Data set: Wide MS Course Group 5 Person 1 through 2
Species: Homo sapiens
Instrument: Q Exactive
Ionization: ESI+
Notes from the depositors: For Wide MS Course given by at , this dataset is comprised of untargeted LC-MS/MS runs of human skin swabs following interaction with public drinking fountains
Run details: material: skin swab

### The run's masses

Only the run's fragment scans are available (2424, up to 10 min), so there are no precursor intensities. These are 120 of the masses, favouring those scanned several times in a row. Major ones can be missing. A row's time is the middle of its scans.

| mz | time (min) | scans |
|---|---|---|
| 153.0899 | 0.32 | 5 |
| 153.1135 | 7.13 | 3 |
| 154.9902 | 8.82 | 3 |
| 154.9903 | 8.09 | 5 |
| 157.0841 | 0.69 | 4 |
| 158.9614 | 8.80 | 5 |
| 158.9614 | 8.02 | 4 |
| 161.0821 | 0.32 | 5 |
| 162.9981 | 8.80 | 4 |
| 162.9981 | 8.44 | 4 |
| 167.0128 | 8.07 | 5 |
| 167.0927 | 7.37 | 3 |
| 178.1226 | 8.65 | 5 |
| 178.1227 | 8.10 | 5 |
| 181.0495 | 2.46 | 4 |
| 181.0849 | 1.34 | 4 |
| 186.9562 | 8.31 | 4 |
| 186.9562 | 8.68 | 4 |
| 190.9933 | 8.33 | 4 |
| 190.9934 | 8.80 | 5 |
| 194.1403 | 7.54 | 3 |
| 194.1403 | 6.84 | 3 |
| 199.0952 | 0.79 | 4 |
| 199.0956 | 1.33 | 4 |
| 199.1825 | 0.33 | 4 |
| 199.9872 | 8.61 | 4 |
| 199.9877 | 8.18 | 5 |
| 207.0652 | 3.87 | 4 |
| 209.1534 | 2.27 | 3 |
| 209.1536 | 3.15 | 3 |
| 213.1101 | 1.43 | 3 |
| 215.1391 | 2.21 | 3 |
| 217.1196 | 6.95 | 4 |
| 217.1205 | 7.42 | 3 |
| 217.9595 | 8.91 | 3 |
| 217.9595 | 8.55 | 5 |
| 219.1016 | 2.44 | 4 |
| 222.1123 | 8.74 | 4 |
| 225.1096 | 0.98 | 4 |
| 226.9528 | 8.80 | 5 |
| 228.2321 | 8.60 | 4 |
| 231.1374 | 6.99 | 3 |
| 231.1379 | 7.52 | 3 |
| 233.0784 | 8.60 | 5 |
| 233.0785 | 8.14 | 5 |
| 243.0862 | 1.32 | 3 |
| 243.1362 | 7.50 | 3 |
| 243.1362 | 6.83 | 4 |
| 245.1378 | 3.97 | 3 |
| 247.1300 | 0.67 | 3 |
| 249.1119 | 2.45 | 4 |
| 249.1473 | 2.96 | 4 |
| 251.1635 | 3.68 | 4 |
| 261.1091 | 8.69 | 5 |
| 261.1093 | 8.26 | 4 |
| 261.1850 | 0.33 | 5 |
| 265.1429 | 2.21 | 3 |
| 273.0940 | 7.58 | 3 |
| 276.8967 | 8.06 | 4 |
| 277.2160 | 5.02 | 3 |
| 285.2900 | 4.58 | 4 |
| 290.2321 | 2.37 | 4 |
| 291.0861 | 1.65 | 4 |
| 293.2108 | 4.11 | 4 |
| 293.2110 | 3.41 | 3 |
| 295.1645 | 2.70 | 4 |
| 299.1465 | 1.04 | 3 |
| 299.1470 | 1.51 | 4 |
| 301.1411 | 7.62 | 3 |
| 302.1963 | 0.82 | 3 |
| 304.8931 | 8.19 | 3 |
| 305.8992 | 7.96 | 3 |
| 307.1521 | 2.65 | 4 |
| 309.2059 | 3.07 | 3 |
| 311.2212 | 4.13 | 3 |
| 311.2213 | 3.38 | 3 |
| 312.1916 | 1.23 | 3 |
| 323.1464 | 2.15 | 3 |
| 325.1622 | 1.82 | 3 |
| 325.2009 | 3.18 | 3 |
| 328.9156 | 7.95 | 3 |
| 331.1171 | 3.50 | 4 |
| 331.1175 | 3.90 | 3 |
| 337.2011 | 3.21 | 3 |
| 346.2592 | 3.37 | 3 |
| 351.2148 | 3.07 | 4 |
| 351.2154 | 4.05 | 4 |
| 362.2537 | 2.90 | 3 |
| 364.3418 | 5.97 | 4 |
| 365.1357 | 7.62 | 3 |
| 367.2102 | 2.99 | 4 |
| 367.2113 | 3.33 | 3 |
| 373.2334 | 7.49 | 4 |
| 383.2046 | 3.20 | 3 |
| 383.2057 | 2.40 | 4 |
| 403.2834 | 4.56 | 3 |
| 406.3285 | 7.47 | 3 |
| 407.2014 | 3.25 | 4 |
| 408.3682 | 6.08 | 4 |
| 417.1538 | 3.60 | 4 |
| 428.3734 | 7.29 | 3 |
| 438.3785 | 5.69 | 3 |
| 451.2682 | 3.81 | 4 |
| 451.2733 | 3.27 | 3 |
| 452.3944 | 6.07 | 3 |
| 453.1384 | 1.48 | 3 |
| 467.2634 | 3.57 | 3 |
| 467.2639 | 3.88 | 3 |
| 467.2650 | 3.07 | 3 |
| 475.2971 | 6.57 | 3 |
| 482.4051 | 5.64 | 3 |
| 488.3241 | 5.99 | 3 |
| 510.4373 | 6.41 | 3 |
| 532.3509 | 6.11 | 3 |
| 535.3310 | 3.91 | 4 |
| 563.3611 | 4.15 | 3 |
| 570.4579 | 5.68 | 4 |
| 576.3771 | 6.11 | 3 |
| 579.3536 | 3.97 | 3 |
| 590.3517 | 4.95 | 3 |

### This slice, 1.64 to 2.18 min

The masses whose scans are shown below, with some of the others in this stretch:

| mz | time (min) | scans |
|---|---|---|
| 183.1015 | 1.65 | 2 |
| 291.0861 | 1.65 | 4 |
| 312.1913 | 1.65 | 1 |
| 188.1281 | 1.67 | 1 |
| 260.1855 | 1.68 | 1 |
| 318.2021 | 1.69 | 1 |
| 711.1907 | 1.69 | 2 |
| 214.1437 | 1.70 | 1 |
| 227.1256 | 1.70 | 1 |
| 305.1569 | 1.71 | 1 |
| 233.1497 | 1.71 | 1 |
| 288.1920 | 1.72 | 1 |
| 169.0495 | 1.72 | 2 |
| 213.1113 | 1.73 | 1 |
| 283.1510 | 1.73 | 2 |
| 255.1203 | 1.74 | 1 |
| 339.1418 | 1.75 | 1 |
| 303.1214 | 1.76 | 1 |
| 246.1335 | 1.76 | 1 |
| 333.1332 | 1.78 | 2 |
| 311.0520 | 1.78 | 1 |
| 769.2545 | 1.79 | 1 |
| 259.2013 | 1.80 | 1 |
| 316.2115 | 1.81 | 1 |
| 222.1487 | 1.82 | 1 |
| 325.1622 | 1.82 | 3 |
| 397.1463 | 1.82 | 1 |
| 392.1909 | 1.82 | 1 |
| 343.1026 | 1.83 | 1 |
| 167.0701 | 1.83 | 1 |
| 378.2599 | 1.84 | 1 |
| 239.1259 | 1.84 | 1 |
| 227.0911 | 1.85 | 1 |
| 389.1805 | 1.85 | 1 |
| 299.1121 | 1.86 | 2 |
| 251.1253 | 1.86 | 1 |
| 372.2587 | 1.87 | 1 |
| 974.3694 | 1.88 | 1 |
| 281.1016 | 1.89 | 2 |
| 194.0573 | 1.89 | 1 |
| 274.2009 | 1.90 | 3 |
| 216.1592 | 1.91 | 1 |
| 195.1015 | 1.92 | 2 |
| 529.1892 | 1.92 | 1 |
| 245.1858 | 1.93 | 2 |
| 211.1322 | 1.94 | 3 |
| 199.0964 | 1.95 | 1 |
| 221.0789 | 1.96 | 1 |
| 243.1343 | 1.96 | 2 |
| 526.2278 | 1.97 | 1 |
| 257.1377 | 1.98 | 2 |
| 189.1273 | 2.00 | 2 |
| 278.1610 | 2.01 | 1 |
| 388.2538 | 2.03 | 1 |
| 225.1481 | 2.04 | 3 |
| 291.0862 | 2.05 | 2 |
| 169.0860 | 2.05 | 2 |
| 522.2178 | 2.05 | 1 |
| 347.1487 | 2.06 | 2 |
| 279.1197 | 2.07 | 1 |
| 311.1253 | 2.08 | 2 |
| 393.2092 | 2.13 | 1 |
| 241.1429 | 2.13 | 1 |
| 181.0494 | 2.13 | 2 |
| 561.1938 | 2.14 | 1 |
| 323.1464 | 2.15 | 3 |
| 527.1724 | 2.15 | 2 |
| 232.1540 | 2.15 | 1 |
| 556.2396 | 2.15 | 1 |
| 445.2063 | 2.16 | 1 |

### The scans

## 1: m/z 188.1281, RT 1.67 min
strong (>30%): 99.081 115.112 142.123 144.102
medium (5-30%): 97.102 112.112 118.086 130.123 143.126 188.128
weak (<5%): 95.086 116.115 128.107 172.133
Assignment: Likely formula C9H17NO3 ([M+H]+, ion C9H18NO3+).
Assigned peaks:
188.128 C9H18NO3+ (precursor)
144.102 C7H14NO2+ loss of C2H4O
142.123 C8H16NO+ loss of CH2O2
130.123 C7H16NO+ loss of C2H2O2
118.086 C5H12NO2+ loss of C4H6O
115.112 C7H15O+ loss of C2H3NO2
112.112 C7H14N+ loss of C2H4O3
99.081 C6H11O+ loss of C3H7NO2
97.102 C7H13+ loss of C2H5NO3
95.086 C7H11+ loss of C2H7NO3

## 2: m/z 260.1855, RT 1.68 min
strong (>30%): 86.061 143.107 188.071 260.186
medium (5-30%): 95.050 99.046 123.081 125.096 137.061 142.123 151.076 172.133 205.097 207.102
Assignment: The ion is C13H26NO4+.
Assigned peaks:
260.186 C13H26NO4+ (precursor)
172.133 C9H18NO2+ loss of C4H8O2
143.107 C8H15O2+
125.096 C8H13O+
95.050 C6H7O+

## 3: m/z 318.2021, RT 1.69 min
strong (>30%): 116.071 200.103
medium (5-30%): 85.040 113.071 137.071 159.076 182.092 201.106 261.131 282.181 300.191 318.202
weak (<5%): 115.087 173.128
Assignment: Ion formula probably C14H28N3O5+.
Assigned peaks:
318.202 C14H28N3O5+ (precursor)
300.191 C14H26N3O4+ loss of H2O
282.181 C14H24N3O3+ loss of 2 H2O
200.103 C8H14N3O3+
173.128 C8H17N2O2+
159.076 C6H11N2O3+
137.071 C7H9N2O+
116.071 C5H10NO2+
115.087 C5H11N2O+
113.071 C5H9N2O+
85.040 C3H5N2O+

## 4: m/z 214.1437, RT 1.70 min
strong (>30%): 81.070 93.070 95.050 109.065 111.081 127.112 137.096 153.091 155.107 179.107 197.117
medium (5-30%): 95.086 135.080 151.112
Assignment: Likely formula C11H16O3 ([M+NH4]+, ion C11H20NO3+).
Assigned peaks:
197.117 C11H17O3+ loss of NH3
179.107 C11H15O2+ loss of H2O + NH3
155.107 C9H15O2+ loss of C2H5NO
153.091 C9H13O2+ loss of C2H7NO
151.112 C10H15O+ loss of CH5NO2
137.096 C9H13O+ loss of C2H7NO2
135.080 C9H11O+
127.112 C8H15O+ loss of C3H5NO2
111.081 C7H11O+
109.065 C7H9O+
95.086 C7H11+
95.050 C6H7O+
93.070 C7H9+
81.070 C6H9+

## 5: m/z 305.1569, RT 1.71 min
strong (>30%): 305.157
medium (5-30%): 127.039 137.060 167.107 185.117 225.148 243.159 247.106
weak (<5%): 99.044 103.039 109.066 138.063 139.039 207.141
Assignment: The ion is C12H26NaO7+. This ion alone may not settle the call.

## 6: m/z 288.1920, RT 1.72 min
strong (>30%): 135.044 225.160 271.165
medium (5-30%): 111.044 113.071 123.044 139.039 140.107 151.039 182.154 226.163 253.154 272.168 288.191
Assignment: Likely formula C13H25N3O4 ([M+H]+, ion C13H26N3O4+).
Assigned peaks:
288.191 C13H26N3O4+ (precursor)
271.165 C13H23N2O4+ loss of NH3
253.154 C13H21N2O3+ loss of H2O + NH3
225.160 C12H21N2O2+ loss of CH5NO2
182.154 C11H20NO+
151.039 C8H7O3+
140.107 C8H14NO+
139.039 C7H7O3+
135.044 C8H7O2+
123.044 C7H7O2+
113.071 C5H9N2O+
111.044 C6H7O2+
Structure candidates for C13H25N3O4 [M+H]+, most likely first:
Citrulline-C7:0, CCCCCCC(=O)NC(CCCNC(N)=O)C(=O)O (in silico): 10%
other: 90%

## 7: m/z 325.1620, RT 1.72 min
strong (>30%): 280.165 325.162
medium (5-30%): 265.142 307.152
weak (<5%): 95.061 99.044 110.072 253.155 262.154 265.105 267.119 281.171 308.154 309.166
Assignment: Likely formula C15H26O6 ([M+Na]+, ion C15H26NaO6+). A better scan would help confirm this.
Assigned peaks:
325.162 C15H26NaO6+ (precursor)
307.152 C15H24NaO5+ loss of H2O
265.142 C13H22NaO4+ loss of C2H4O2

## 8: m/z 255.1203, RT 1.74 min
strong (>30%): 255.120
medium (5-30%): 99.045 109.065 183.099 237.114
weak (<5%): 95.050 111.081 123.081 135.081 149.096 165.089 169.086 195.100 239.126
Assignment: Ion formula probably C11H20NaO5+. The call may need more than this one scan.
Assigned peaks:
255.120 C11H20NaO5+ (precursor)
195.100 C9H16NaO3+ loss of C2H4O2
183.099 C8H16NaO3+ loss of C3H4O2
169.086 C9H13O3+
165.089 C8H14NaO2+ loss of C3H6O3
149.096 C10H13O+
135.081 C9H11O+
111.081 C7H11O+
109.065 C7H9O+
99.045 C5H7O2+
95.050 C6H7O+

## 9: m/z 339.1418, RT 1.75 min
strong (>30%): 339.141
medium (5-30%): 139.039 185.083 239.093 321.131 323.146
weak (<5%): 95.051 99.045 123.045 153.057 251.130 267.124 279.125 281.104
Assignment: Precursor loses H2O to 321.131. By mass alone: 139.039 C7H7O3+.

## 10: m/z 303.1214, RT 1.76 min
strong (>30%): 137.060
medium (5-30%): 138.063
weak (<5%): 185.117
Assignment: Ion formula probably C17H19O5+. A better scan would help confirm this.
Assigned peaks:
137.060 C8H9O2+

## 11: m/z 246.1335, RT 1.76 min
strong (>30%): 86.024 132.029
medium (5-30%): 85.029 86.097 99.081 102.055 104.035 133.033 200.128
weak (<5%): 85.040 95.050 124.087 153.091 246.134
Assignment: Likely formula C11H19NO5 ([M+H]+, ion C11H20NO5+).
Assigned peaks:
246.134 C11H20NO5+ (precursor)
200.128 C10H18NO3+ loss of CH2O2
153.091 C9H13O2+ loss of C2H7NO3
132.029 C4H6NO4+
104.035 C3H6NO3+
102.055 C4H8NO2+
99.081 C6H11O+
86.097 C5H12N+
86.024 C3H4NO2+
85.029 C4H5O2+
Structure candidates for C11H19NO5 [M+H]+, most likely first:
CCCCCC(=O)CC(NCC(=O)O)C(=O)O (in silico): 20%
other: 80%

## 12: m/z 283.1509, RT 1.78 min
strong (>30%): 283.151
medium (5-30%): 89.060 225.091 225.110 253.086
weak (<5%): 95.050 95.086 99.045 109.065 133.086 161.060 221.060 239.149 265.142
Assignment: Ion formula probably C13H24NaO5+.

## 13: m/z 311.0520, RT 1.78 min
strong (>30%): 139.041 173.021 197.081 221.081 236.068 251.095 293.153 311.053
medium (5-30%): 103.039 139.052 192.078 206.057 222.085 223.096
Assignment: The ion is C15H12NaO6+. This ion alone may not settle the call.

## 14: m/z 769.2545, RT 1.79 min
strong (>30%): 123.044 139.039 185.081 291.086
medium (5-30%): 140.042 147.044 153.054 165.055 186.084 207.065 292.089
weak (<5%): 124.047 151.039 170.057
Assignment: Ion formula probably C35H45O19+.
Assigned peaks:
291.086 C15H15O6+
207.065 C11H11O4+
185.081 C9H13O4+
165.055 C9H9O3+
153.054 C8H9O3+
147.044 C9H7O2+
139.039 C7H7O3+
123.044 C7H7O2+

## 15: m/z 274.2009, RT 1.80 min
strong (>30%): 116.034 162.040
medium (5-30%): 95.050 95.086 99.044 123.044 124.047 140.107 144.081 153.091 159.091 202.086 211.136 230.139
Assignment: Ion formula probably C14H28NO4+. A better scan would help confirm this.
Assigned peaks:
230.139 C11H20NO4+ loss of C3H8
144.081 C10H10N+
140.107 C8H14NO+
123.044 C7H7O2+
116.034 C4H6NO3+
99.044 C5H7O2+
95.086 C7H11+
95.050 C6H7O+

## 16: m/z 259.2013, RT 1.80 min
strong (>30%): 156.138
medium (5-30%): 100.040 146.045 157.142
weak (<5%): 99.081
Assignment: Ion formula probably C13H27N2O3+.
Assigned peaks:
156.138 C9H18NO+
100.040 C4H6NO2+
Structure candidates for C13H26N2O3 [M+H]+, most likely first:
2-[3-(hexanoylamino)propyl-dimethylazaniumyl]acetate, CCCCCC(=O)NCCC[N+](C)(C)CC(=O)[O-]: 44%
other: 56%

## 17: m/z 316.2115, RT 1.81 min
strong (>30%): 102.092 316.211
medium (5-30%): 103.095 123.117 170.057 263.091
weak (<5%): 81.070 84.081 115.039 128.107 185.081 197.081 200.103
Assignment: Likely formula C16H29NO5 ([M+H]+, ion C16H30NO5+).
Assigned peaks:
316.211 C16H30NO5+ (precursor)
185.081 C9H13O4+
123.117 C9H15+
115.039 C5H7O3+
102.092 C5H12NO+
81.070 C6H9+
Structure candidates for C16H29NO5 [M+H]+, most likely first:
COC(=O)CCC(=O)OCCN1C(C)(C)CC(O)CC1(C)C: 11%
CC1(C)CC(OC(=O)CCCC(=O)O)CC(C)(C)N1CCO (in silico): 3%
COC(=O)CCC(=O)OC1CC(C)(C)N(CCO)C(C)(C)C1 (in silico): 3%
other: 83%

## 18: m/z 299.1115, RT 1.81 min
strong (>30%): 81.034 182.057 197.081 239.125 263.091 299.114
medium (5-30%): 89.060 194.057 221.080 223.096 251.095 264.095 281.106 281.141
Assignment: The ion is C14H19O7+. A better scan would help confirm this.
Assigned peaks:
299.114 C14H19O7+ (precursor)
263.091 C14H15O5+ loss of 2 H2O
223.096 C12H15O4+ loss of C2H4O3
221.080 C12H13O4+ loss of C2H6O3
197.081 C10H13O4+
194.057 C10H10O4+•
182.057 C9H10O4+•
89.060 C4H9O2+
81.034 C5H5O+

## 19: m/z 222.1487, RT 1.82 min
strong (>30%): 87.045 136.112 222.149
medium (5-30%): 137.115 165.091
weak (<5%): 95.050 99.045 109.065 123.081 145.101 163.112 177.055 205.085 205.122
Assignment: The ion is C13H20NO2+.
Assigned peaks:
222.149 C13H20NO2+ (precursor)
205.122 C13H17O2+ loss of NH3
165.091 C10H13O2+ loss of C3H7N
163.112 C11H15O+ loss of C2H5NO
145.101 C11H13+ loss of C2H7NO2
136.112 C9H14N+ loss of C4H6O2
109.065 C7H9O+
99.045 C5H7O2+
95.050 C6H7O+
87.045 C4H7O2+

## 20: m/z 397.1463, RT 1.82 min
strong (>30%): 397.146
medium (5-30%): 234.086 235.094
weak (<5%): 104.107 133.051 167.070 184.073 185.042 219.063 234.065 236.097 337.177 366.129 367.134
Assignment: [M+Na]+ of C17H26O9; a weak lead is Dihydrosyringin, COc1cc(CCCO)cc(OC)c1OC1OC(CO)C(O)C(O)C1O or something close to it.
Assigned peaks:
397.146 C17H26NaO9+ (precursor)
235.094 C11H16NaO4+
234.086 C11H15NaO4+•
219.063 C10H12NaO4+
185.042 C6H10NaO5+
167.070 C9H11O3+

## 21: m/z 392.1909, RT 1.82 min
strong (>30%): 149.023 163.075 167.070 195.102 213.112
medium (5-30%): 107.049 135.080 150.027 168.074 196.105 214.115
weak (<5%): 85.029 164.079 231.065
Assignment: Comes out with scan 20, and together they fit one molecule, C17H26O9, as [M+Na]+ there and [M+NH4]+ here. [M+NH4]+ of C17H26O9; a weak lead is Dihydrosyringin, COc1cc(CCCO)cc(OC)c1OC1OC(CO)C(O)C(O)C1O or something close to it.
Assigned peaks:
213.112 C11H17O4+
195.102 C11H15O3+
167.070 C9H11O3+
163.075 C10H11O2+
149.023 C8H5O3+
135.080 C9H11O+
107.049 C7H7O+
85.029 C4H5O2+

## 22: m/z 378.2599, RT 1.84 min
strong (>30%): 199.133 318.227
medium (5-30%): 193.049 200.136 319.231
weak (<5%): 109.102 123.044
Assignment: Candidate ion formulas, none certain: C17H36N3O6+, score 0.20.

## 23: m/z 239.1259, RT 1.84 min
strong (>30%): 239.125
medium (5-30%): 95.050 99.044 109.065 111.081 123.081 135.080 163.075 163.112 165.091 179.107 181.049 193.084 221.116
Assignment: Ion formula probably C11H20NaO4+. The call may need more than this one scan.
Assigned peaks:
239.125 C11H20NaO4+ (precursor)
193.084 C9H14NaO3+ loss of C2H6O
179.107 C11H15O2+
165.091 C10H13O2+
163.112 C11H15O+
135.080 C9H11O+
111.081 C7H11O+
109.065 C7H9O+
99.044 C5H7O2+
95.050 C6H7O+

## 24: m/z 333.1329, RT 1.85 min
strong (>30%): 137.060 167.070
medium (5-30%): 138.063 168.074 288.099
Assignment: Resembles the [M+H]+ spectrum of Epiafzelechin Trimethyl Ether (COc1ccc(C2Oc3cc(OC)cc(OC)c3CC2O)cc1, m/z 317.1384); the precursor differs by +O. So [M+H]+ of C18H20O6. The scaffold is a hypothesis.
Assigned peaks:
167.070 C9H11O3+
137.060 C8H9O2+

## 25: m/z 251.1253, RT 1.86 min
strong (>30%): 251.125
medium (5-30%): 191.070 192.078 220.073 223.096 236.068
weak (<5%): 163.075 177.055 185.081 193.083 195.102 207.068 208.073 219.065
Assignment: Likely formula C12H20O4 ([M+Na]+, ion C12H20NaO4+).

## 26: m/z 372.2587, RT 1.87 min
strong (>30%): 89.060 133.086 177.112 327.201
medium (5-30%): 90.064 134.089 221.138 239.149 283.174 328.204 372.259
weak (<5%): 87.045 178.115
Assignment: Likely formula C16H34O8 ([M+NH4]+, ion C16H38NO8+). Likely class: Organooxygen compounds.
Assigned peaks:
372.259 C16H38NO8+ (precursor)
327.201 C14H31O8+ loss of C2H7N
283.174 C12H27O7+ loss of C4H11NO
239.149 C10H23O6+
177.112 C8H17O4+
133.086 C6H13O3+
89.060 C4H9O2+
Structure candidates for C16H34O8 [M+NH4]+, most likely first:
CCOCCOCCOCCOCCOCCOCCOCCO: 20%
other: 80%

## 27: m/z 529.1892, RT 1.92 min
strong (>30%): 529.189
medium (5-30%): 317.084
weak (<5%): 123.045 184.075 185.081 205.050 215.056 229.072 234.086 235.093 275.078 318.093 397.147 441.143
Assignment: Likely formula C22H34O13 ([M+Na]+, ion C22H34NaO13+).
Assigned peaks:
529.189 C22H34NaO13+ (precursor)
397.147 C17H26NaO9+
317.084 C11H18NaO9+
234.086 C11H15NaO4+•
229.072 C10H13O6+
205.050 C11H9O4+
185.081 C9H13O4+

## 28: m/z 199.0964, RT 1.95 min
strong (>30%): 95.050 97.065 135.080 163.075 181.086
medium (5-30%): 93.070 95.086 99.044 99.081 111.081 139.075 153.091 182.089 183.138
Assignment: The ion is C10H15O4+.
Assigned peaks:
181.086 C10H13O3+ loss of H2O
163.075 C10H11O2+ loss of 2 H2O
153.091 C9H13O2+ loss of CH2O2
139.075 C8H11O2+ loss of C2H4O2
135.080 C9H11O+ loss of CH2O2 + H2O
111.081 C7H11O+ loss of C3H4O3
99.081 C6H11O+
99.044 C5H7O2+
97.065 C6H9O+
95.086 C7H11+
95.050 C6H7O+
93.070 C7H9+

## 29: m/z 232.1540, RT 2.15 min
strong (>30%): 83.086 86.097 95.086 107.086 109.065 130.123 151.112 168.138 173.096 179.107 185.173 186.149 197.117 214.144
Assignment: Ion formula probably C11H22NO4+.

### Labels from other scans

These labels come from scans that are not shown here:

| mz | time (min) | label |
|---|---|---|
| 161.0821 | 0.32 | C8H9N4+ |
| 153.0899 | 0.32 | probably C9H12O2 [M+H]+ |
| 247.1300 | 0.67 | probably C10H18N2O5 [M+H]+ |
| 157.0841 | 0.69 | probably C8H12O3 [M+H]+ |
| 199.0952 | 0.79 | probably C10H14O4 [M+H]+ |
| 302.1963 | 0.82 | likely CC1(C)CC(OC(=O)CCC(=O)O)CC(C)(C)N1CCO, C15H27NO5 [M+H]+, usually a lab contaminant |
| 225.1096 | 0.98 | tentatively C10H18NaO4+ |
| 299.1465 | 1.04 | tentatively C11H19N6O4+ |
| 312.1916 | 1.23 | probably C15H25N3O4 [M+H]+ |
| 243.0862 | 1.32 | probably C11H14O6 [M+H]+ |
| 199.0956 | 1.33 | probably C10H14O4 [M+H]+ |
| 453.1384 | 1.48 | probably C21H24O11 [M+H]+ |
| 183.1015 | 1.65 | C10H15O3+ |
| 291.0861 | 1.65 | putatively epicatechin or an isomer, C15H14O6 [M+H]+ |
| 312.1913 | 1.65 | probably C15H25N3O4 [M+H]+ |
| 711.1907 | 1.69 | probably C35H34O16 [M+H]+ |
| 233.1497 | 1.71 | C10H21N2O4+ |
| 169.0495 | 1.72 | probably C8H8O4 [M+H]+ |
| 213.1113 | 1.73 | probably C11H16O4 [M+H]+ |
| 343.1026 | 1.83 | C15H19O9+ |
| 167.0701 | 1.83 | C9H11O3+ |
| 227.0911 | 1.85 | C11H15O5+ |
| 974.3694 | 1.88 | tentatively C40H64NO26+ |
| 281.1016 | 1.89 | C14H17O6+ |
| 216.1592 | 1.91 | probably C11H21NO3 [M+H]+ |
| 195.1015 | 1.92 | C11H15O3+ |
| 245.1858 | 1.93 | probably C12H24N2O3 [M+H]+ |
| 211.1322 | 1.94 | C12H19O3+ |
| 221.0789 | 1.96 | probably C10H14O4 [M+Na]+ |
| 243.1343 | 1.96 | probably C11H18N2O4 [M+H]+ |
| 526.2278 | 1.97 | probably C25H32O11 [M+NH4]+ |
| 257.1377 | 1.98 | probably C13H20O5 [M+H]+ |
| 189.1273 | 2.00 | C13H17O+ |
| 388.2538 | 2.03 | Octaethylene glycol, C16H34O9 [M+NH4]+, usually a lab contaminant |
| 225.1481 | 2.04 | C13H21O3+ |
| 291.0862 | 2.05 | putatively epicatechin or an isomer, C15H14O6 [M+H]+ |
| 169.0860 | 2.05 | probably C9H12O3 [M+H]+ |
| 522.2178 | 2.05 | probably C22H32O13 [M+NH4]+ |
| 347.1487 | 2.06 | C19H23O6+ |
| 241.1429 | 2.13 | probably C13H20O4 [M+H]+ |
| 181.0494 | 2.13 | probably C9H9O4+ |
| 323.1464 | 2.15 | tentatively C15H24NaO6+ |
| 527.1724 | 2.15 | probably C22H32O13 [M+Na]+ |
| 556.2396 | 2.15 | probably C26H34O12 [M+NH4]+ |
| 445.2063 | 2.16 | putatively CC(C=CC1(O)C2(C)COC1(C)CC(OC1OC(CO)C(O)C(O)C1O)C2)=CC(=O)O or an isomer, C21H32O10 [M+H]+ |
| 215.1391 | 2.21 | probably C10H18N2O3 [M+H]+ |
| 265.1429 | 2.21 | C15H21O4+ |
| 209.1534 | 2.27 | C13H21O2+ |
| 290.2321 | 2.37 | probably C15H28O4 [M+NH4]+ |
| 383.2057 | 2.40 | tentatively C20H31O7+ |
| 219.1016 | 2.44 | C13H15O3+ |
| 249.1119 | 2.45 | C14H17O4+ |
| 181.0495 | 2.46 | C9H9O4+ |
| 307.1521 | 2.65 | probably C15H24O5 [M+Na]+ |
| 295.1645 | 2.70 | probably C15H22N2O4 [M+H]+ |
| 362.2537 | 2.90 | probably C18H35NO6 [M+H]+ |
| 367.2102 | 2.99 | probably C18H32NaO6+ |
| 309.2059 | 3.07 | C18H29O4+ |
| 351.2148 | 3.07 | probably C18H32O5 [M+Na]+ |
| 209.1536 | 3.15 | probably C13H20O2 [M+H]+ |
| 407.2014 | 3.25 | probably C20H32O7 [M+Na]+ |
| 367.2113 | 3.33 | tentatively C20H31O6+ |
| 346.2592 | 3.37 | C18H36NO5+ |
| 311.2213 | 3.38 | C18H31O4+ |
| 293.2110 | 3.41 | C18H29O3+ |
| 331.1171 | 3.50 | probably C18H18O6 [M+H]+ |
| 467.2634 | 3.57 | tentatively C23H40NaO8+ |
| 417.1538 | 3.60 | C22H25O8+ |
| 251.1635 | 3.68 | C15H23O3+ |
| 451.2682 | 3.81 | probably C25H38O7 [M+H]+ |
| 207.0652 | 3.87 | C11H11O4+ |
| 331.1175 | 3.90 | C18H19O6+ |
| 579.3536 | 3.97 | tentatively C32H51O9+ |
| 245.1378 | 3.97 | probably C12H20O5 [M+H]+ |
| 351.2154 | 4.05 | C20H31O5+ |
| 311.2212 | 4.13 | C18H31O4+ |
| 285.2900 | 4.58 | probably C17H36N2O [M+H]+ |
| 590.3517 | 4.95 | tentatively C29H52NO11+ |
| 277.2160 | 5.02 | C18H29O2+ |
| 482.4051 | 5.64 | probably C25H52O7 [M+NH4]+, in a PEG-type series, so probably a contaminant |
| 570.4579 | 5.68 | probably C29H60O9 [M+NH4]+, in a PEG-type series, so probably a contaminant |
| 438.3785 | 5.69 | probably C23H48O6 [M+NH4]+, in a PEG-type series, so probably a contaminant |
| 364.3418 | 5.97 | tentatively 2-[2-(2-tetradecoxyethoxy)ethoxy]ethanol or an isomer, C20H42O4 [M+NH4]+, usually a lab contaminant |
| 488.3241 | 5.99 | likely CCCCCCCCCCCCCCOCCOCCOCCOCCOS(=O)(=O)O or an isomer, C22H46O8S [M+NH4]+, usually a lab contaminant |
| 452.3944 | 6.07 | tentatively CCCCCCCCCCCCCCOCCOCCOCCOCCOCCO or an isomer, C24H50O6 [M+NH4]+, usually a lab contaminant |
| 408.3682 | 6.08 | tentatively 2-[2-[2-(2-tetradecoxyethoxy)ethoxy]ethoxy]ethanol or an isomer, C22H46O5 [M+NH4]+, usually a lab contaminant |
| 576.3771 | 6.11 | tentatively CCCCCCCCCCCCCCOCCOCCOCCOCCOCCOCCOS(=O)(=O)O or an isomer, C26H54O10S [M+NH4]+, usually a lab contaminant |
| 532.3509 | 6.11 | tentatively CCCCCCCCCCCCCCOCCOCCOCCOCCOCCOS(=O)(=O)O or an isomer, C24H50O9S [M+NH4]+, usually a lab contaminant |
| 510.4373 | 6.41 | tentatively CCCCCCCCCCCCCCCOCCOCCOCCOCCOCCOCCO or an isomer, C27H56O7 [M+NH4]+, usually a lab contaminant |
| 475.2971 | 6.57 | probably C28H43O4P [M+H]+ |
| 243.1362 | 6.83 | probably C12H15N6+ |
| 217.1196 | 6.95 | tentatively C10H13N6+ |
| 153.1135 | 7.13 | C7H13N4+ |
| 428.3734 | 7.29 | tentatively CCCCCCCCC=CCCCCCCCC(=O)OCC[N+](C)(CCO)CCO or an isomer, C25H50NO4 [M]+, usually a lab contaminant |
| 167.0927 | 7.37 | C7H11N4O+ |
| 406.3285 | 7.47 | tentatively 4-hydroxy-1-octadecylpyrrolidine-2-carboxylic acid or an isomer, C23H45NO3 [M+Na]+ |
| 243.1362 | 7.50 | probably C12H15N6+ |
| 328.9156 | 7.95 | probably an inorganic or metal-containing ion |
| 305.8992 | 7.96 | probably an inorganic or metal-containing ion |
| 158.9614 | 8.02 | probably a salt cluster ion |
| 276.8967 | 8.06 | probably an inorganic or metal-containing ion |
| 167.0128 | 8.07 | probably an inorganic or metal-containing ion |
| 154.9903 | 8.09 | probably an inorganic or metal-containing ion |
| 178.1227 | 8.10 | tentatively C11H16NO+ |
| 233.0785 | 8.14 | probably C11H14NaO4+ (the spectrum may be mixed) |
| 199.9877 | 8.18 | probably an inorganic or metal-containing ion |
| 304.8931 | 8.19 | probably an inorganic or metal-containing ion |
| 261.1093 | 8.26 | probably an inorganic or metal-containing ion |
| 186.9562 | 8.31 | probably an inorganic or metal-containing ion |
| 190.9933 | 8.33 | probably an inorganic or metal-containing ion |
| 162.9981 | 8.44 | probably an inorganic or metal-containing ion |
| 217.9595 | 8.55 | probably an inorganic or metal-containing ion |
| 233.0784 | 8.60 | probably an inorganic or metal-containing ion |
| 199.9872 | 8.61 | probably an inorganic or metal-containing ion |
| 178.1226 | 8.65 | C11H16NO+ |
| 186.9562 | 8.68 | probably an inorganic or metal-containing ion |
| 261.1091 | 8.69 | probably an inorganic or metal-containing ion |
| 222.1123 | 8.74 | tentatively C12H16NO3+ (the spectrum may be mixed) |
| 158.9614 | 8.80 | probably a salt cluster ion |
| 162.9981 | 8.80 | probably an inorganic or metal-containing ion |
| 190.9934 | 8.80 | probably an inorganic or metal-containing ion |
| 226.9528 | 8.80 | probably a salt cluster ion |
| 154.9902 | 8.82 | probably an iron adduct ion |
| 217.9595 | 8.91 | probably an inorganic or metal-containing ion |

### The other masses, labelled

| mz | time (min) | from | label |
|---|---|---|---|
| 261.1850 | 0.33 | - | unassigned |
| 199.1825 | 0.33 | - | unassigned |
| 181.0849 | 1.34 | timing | probably [M+H-H2O]+ of the molecule that gives 199.0956 (C10H14O4) |
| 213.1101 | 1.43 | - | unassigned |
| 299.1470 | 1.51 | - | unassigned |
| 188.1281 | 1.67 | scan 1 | probably C9H17NO3 [M+H]+ |
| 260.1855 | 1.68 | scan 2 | C13H26NO4+ |
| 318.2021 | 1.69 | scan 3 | tentatively C14H28N3O5+ |
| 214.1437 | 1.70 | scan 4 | probably C11H16O3 [M+NH4]+ |
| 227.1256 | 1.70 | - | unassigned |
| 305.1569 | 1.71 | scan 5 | probably C12H26NaO7+ |
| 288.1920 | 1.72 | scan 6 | probably C13H25N3O4 [M+H]+ |
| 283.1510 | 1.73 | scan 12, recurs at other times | tentatively C13H24NaO5+ (perhaps background, or a peak's tail) |
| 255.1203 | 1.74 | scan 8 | tentatively C11H20NaO5+ |
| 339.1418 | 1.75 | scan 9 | unassigned |
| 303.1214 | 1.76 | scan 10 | tentatively C17H19O5+ |
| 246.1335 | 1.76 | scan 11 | probably C11H19NO5 [M+H]+ |
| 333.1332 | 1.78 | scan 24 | probably C18H20O6 [M+H]+ |
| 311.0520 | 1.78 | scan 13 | probably C15H12NaO6+ |
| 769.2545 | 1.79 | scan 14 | tentatively C35H45O19+ |
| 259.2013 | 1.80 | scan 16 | tentatively C13H27N2O3+ |
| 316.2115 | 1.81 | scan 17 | probably C16H29NO5 [M+H]+ |
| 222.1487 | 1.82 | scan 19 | C13H20NO2+ |
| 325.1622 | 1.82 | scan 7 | probably C15H26O6 [M+Na]+ |
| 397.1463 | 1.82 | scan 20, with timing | probably [M+Na]+ of the molecule that gives 392.1909 (tentatively Dihydrosyringin or an isomer) |
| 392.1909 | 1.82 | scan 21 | tentatively Dihydrosyringin or an isomer, C17H26O9 [M+NH4]+ |
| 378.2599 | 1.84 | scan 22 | unassigned |
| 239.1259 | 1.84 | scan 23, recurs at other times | tentatively C11H20NaO4+ (perhaps background, or a peak's tail) |
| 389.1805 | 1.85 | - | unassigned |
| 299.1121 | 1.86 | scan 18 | probably C14H19O7+ |
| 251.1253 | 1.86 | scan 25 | probably C12H20O4 [M+Na]+ |
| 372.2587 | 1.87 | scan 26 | probably C16H34O8 [M+NH4]+, in a PEG-type series, so probably a contaminant |
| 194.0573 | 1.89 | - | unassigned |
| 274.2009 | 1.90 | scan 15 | tentatively C14H28NO4+ |
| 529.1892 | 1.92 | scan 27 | probably C22H34O13 [M+Na]+ |
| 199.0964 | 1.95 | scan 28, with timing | probably [M+H]+ of the molecule that gives 221.0789 (C10H14O4) |
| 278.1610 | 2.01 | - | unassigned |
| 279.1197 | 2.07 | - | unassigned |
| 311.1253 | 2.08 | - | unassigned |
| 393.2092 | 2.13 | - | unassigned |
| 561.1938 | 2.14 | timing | probably [M+Na]+ of the molecule that gives 556.2396 (C26H34O12) |
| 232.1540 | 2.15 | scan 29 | tentatively C11H22NO4+ |
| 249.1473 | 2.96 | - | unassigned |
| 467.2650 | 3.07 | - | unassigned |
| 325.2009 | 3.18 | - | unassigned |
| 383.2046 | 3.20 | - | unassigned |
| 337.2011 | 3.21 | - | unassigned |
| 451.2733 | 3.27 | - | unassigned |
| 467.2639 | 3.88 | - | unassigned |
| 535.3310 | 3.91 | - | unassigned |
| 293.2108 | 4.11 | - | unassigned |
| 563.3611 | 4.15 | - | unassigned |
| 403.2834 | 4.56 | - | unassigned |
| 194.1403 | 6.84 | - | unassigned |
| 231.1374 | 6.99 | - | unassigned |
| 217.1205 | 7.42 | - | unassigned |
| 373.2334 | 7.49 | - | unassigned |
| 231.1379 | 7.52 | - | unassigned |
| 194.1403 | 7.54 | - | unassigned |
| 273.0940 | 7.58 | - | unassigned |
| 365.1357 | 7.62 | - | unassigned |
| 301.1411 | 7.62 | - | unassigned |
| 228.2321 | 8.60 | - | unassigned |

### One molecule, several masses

- At 1.33 min, 2 masses probably come from one molecule, C10H14O4: 199.0956 [M+H]+ and 181.0849 [M+H-H2O]+.
- At 1.82 min, 2 masses probably come from one molecule, tentatively Dihydrosyringin or an isomer (C17H26O9): 392.1909 [M+NH4]+ and 397.1463 [M+Na]+.
- At 1.96 min, 2 masses probably come from one molecule, C10H14O4: 221.0789 [M+Na]+ and 199.0964 [M+H]+.
- At 2.15 min, 2 masses probably come from one molecule, C26H34O12: 556.2396 [M+NH4]+ and 561.1938 [M+Na]+.